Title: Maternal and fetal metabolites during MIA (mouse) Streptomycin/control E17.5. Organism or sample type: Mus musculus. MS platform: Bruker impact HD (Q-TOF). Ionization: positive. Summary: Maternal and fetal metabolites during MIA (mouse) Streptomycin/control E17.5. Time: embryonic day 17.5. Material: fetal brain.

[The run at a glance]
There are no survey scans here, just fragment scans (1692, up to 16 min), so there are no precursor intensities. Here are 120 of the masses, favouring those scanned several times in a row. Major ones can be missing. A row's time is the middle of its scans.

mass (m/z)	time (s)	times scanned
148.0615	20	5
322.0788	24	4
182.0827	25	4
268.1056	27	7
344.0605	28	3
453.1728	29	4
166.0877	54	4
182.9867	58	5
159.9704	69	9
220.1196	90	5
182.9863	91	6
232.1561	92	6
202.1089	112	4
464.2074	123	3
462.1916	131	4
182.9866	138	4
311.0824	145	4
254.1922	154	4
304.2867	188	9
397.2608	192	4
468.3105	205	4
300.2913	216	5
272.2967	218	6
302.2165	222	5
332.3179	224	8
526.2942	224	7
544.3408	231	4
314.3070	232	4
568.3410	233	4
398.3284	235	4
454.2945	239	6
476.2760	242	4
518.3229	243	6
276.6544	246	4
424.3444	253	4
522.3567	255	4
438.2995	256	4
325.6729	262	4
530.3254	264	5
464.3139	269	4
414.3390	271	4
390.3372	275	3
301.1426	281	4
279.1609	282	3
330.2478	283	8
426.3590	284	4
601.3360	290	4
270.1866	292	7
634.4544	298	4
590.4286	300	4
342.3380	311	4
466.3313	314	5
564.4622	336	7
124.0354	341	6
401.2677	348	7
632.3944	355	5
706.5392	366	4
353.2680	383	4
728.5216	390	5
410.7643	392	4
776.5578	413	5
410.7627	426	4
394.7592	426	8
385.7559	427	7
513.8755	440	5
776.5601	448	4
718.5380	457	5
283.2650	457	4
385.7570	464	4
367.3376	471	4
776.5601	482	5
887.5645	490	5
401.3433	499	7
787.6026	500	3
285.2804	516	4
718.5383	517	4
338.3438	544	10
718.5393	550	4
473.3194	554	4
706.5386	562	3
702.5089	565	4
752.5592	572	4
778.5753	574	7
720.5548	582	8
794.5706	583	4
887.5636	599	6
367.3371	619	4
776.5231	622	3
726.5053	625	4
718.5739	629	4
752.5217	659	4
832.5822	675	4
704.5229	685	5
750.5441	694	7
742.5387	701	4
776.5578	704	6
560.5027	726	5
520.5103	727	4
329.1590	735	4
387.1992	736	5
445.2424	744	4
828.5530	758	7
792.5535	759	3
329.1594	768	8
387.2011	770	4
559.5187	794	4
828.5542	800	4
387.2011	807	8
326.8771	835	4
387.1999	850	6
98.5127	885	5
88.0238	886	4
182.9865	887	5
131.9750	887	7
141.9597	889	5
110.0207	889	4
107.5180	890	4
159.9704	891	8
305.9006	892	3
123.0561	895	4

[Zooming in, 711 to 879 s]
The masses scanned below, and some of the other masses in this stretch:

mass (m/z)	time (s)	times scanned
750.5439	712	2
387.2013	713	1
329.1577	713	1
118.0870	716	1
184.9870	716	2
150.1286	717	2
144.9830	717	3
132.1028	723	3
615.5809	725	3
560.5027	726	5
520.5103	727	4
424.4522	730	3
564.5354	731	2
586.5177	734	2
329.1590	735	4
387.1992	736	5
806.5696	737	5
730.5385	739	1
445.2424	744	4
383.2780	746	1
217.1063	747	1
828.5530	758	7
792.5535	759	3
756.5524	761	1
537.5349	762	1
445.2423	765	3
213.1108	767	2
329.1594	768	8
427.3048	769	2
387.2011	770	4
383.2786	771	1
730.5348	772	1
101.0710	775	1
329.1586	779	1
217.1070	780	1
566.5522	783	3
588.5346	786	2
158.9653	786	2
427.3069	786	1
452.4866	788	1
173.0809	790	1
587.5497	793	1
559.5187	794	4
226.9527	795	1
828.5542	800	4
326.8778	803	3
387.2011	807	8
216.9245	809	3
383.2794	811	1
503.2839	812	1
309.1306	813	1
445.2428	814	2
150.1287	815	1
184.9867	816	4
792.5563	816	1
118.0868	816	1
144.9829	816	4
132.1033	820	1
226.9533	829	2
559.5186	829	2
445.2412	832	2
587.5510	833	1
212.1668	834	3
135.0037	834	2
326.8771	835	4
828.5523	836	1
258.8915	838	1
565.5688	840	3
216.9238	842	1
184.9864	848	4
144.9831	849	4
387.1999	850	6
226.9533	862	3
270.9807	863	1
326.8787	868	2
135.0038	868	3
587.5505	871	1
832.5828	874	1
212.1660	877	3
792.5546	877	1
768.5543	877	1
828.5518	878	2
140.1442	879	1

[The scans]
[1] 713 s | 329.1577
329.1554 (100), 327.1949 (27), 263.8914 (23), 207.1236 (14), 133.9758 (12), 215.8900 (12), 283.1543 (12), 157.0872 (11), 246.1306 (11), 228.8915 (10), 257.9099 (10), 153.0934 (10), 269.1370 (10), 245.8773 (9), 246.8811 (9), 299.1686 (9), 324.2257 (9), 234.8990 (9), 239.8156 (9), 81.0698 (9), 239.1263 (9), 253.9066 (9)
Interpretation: Neutral losses: CH2O2 to 283.1543, C2H4O2 to 269.1370.

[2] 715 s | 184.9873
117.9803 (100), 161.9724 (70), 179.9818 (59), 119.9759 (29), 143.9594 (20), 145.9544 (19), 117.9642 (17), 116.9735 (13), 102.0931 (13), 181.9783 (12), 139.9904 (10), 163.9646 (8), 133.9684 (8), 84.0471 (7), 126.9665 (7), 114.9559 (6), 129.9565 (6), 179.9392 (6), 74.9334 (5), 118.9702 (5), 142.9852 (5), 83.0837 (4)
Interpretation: Reads as inorganic or metal-containing ion. (p = 0.80)

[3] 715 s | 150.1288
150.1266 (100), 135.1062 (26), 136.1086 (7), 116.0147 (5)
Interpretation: Ion formula probably C10H16N+. (p = 0.73)

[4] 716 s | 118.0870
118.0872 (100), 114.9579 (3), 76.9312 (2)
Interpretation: Ion formula C5H12NO2+; adduct and structure open. A better scan would help confirm this.

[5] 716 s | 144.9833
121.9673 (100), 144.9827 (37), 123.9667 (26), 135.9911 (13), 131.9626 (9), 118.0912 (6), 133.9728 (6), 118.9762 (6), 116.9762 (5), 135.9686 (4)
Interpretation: Reads as inorganic or metal-containing ion. (p = 0.80)

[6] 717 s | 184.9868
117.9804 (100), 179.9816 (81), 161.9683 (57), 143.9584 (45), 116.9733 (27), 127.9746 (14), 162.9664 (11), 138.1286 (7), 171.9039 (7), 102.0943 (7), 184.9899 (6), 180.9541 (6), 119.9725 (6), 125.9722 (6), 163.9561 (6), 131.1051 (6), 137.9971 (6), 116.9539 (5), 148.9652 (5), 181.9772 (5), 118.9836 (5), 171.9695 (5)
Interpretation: Reads as inorganic or metal-containing ion. (p = 0.80)

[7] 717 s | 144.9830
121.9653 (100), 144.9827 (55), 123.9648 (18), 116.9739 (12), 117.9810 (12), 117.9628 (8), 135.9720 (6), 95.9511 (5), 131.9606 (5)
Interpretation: Reads as inorganic or metal-containing ion. A better scan would help confirm this. (p = 0.73)

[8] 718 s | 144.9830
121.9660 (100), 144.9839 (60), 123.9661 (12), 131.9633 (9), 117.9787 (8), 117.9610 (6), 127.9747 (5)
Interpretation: Reads as inorganic or metal-containing ion. (p = 0.80)

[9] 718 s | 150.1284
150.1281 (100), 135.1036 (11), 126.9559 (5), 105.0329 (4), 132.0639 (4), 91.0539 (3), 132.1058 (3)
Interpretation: Ion formula probably C10H16N+.

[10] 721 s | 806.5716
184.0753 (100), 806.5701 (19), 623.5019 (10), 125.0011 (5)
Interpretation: Ion C46H81NO8P+, likely [M+H]+ of C46H80NO8P; structure open. (p = 0.89). Likely class: Glycerophospholipids.
Peak assignments:
- 806.5701 C46H81NO8P+ precursor
- 125.0011 C2H6O4P+

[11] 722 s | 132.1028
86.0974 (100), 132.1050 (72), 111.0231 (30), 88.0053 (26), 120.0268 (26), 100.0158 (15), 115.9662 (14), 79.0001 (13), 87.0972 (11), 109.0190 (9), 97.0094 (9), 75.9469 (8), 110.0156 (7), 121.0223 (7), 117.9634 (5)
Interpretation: Neutral losses: CH2O2 to 86.0974. By mass alone: 86.0974 C5H12N+.

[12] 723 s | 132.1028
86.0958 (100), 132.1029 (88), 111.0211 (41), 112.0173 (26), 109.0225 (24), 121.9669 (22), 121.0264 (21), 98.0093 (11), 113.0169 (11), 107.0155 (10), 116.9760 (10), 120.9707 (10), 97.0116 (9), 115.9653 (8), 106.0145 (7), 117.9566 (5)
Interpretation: [M+H]+ of C6H13NO2; a weak lead is Leucine, CC(C)CC(N)C(=O)O or something close to it.

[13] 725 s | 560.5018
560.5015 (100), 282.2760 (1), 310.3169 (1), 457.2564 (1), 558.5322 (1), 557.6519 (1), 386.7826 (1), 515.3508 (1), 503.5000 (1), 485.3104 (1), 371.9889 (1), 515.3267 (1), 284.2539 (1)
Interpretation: Ion formula probably C36H66NO3+. A better scan would help confirm this.

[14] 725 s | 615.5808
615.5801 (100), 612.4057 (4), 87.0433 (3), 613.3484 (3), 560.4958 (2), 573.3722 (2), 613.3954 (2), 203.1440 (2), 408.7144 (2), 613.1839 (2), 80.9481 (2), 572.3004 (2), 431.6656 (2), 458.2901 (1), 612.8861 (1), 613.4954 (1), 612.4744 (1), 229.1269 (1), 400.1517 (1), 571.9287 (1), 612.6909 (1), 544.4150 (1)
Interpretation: Ion formula C38H76N2NaO2+; adduct and structure open. Another ion of the same compound would help confirm this.

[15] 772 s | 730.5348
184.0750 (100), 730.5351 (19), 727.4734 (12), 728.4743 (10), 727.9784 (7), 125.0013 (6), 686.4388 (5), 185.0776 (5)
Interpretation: Ion C40H77NO8P+, likely [M+H]+ of C40H76NO8P; structure open. A better scan would help confirm this. (p = 0.82).
Peak assignments:
- 730.5351 C40H77NO8P+ precursor
- 125.0013 C2H6O4P+

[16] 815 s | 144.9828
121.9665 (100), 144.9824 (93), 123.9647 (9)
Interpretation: Reads as inorganic or metal-containing ion. (p = 0.80)

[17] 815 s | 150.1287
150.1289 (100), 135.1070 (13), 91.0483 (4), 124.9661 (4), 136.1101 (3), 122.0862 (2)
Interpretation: Ion formula probably C10H16N+. A better scan would help confirm this.

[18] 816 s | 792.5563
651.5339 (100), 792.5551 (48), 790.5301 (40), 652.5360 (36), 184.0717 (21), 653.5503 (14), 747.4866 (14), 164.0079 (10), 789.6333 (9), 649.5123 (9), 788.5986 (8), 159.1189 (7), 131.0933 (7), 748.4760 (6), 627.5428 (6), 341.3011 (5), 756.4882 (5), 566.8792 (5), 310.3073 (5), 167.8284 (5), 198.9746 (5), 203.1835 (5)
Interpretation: Ion formula C45H79NO8P+; adduct and structure open.

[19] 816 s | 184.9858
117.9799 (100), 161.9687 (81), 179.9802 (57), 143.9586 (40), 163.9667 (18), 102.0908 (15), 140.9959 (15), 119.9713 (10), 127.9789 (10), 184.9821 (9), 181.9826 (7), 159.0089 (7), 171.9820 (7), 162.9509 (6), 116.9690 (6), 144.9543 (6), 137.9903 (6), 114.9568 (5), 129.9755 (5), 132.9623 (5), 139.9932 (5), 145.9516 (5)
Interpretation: Reads as inorganic or metal-containing ion. (p = 0.80)

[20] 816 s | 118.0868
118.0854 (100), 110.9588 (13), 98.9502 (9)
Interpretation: Ion formula probably C5H12NO2+.

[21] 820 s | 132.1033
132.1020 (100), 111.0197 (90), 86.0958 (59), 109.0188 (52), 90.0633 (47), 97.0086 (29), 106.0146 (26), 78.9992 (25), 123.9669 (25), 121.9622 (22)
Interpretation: Ion formula C6H14NO2+; adduct and structure open. A better scan would help confirm this. Much of the strong signal is not assigned to this ion.

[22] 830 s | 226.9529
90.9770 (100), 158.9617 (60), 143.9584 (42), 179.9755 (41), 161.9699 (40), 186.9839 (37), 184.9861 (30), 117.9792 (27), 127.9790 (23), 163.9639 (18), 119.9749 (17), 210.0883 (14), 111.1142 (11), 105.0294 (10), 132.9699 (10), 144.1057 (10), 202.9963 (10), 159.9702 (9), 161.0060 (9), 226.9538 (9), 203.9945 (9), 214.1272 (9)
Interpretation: Reads as salt cluster ion. A better scan would help confirm this. (p = 0.78)

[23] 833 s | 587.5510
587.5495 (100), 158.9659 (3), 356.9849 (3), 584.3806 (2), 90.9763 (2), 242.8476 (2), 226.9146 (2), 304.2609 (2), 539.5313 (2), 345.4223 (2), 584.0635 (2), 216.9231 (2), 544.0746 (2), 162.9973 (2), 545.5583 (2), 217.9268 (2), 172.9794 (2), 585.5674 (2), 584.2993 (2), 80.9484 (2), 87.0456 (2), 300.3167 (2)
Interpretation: Ion formula C36H72N2NaO2+; adduct and structure open. Another ion of the same compound would help confirm this.

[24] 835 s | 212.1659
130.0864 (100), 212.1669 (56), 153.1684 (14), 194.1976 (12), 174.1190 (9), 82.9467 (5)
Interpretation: Ion C12H22NO2+, likely [M+H]+ of C12H21NO2; structure open. A better scan would help confirm this. (p = 0.79).
Peak assignments:
- 212.1669 C12H22NO2+ precursor
- 130.0864 C6H12NO2+ (C6H10 lost)

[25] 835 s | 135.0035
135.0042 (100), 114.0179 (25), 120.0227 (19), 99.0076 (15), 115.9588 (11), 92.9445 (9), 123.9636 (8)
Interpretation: Reads as inorganic or metal-containing ion. A better scan would help confirm this. (p = 0.76)

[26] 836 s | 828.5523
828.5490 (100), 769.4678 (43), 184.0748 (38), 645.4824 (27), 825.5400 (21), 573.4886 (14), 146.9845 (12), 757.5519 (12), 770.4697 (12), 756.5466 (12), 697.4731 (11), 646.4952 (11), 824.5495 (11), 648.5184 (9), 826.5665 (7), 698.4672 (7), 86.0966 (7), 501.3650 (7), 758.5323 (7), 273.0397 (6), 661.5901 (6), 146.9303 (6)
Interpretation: Ion formula probably C46H80NNaO8P+. A better scan would help confirm this. (p = 0.82).
Peak assignments:
- 828.5490 C46H80NNaO8P+ precursor
- 146.9845 C4H4O4P+
- 86.0966 C5H12N+

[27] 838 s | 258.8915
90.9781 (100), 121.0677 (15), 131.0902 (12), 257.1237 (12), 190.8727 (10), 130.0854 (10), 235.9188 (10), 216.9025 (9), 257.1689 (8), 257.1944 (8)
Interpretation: Reads as salt cluster ion (CH5O4Cl2Na3K+). A better scan would help confirm this. (p = 0.94)

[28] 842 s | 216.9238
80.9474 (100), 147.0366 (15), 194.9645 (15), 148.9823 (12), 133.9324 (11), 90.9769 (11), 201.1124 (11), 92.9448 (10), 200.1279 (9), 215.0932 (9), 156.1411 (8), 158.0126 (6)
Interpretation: Reads as salt cluster ion (C2O2ClF3Na3+). A better scan would help confirm this. (p = 0.95)

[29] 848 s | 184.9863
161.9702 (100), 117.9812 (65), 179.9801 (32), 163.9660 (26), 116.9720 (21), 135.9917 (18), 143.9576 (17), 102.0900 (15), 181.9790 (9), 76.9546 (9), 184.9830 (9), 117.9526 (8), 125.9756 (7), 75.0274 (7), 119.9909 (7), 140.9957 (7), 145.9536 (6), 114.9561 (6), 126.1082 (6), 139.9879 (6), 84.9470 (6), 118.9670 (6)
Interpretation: Reads as inorganic or metal-containing ion. (p = 0.80)

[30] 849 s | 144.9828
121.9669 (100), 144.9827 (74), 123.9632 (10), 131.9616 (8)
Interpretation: Reads as inorganic or metal-containing ion. (p = 0.80)

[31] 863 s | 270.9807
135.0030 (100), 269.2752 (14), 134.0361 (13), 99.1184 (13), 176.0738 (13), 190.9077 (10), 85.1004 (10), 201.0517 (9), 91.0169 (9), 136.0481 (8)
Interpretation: Unknown.

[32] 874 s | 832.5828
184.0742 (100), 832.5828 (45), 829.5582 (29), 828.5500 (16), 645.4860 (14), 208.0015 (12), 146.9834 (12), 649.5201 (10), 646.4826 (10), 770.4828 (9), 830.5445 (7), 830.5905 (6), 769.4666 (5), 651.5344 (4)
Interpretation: Ion C48H83NO8P+, likely [M+H]+ of C48H82NO8P; structure open. (p = 0.88).
Peak assignments:
- 832.5828 C48H83NO8P+ precursor
- 646.4826 C35H69NO7P+
- 645.4860 C36H70O7P+
- 184.0742 C5H15NO4P+
- 146.9834 C4H4O4P+

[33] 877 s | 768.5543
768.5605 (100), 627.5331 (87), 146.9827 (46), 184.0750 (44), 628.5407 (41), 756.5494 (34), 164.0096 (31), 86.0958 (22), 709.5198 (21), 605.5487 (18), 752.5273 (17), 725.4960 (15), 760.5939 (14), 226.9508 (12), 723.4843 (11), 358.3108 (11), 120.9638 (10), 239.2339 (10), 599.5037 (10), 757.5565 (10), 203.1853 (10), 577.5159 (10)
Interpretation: Ion formula probably C43H79NO8P+. (p = 0.86).
Peak assignments:
- 768.5605 C43H79NO8P+ precursor
- 752.5273 C42H75NO8P+ (CH4 lost)
- 709.5198 C41H74O7P+ (C2H5NO lost)
- 628.5407 C37H75NO4P+
- 358.3108 C24H40NO+
- 86.0958 C5H12N+

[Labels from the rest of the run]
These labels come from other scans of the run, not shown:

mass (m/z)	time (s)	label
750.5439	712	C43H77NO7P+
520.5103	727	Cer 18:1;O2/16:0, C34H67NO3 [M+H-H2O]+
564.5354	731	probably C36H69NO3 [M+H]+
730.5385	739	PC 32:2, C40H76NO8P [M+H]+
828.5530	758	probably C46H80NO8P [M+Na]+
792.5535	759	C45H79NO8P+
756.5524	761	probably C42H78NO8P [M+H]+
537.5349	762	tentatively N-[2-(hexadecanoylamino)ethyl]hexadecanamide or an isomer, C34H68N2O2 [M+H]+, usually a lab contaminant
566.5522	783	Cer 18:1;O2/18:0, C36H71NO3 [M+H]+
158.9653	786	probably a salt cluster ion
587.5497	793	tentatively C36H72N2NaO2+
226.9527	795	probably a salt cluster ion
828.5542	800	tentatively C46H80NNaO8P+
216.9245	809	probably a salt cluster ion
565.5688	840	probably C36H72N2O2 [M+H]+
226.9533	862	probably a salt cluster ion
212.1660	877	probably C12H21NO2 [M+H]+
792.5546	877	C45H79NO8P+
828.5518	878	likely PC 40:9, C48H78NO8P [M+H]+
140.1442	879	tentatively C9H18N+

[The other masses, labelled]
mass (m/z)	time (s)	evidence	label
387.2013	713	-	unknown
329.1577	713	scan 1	unknown
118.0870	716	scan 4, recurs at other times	probably C5H12NO2+ (perhaps background, or a peak's tail)
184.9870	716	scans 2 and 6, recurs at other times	probably an inorganic or metal-containing ion (perhaps background, or a peak's tail)
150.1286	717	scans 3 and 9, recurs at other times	tentatively C10H16N+ (perhaps background, or a peak's tail)
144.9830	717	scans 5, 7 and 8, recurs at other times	probably an inorganic or metal-containing ion (perhaps background, or a peak's tail)
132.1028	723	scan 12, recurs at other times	tentatively Leucine or an isomer, C6H13NO2 [M+H]+ (perhaps background, or a peak's tail)
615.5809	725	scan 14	probably C38H76N2NaO2+
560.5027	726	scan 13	tentatively C36H66NO3+
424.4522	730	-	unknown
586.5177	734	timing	probably [M+Na]+ of the molecule that gives 564.5354 (C36H69NO3)
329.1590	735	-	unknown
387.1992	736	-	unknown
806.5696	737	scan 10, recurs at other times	probably C46H80NO8P [M+H]+ (perhaps background, or a peak's tail)
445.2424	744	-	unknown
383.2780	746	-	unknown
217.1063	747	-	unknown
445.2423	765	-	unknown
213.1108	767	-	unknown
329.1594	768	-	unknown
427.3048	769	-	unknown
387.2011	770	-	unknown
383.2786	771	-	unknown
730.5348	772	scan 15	probably C40H76NO8P [M+H]+
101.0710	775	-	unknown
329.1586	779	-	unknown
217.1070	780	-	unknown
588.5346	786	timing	probably [M+Na]+ of the molecule that gives 566.5522 (Cer 18:1;O2/18:0)
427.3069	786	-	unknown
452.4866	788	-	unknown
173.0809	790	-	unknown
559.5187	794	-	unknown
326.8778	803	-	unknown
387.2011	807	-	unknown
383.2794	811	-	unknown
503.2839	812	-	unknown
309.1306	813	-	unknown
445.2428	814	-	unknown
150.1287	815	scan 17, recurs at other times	tentatively C10H16N+ (perhaps background, or a peak's tail)
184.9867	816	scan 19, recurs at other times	probably an inorganic or metal-containing ion (perhaps background, or a peak's tail)
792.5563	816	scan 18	probably C45H79NO8P+
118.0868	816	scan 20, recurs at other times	tentatively C5H12NO2+ (perhaps background, or a peak's tail)
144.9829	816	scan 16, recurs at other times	probably an inorganic or metal-containing ion (perhaps background, or a peak's tail)
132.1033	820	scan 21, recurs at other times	probably C6H14NO2+ (the spectrum may be mixed) (perhaps background, or a peak's tail)
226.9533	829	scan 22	probably a salt cluster ion
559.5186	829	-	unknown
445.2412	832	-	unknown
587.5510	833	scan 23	probably C36H72N2NaO2+
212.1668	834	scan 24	probably C12H21NO2 [M+H]+
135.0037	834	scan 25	probably an inorganic or metal-containing ion
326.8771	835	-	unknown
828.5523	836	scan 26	tentatively C46H80NNaO8P+
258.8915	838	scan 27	probably a salt cluster ion
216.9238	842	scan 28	probably a salt cluster ion
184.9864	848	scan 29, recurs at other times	probably an inorganic or metal-containing ion (perhaps background, or a peak's tail)
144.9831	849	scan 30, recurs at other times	probably an inorganic or metal-containing ion (perhaps background, or a peak's tail)
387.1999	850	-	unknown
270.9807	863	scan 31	unknown
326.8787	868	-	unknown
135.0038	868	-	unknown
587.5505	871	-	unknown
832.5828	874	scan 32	probably C48H82NO8P [M+H]+
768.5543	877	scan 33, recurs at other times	tentatively C43H79NO8P+ (perhaps background, or a peak's tail)

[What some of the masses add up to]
- At 731 s, 2 masses probably come from one molecule, C36H69NO3: 564.5354 [M+H]+ and 586.5177 [M+Na]+.
- At 783 s, 2 masses probably come from one molecule, Cer 18:1;O2/18:0 (C36H71NO3): 566.5522 [M+H]+ and 588.5346 [M+Na]+.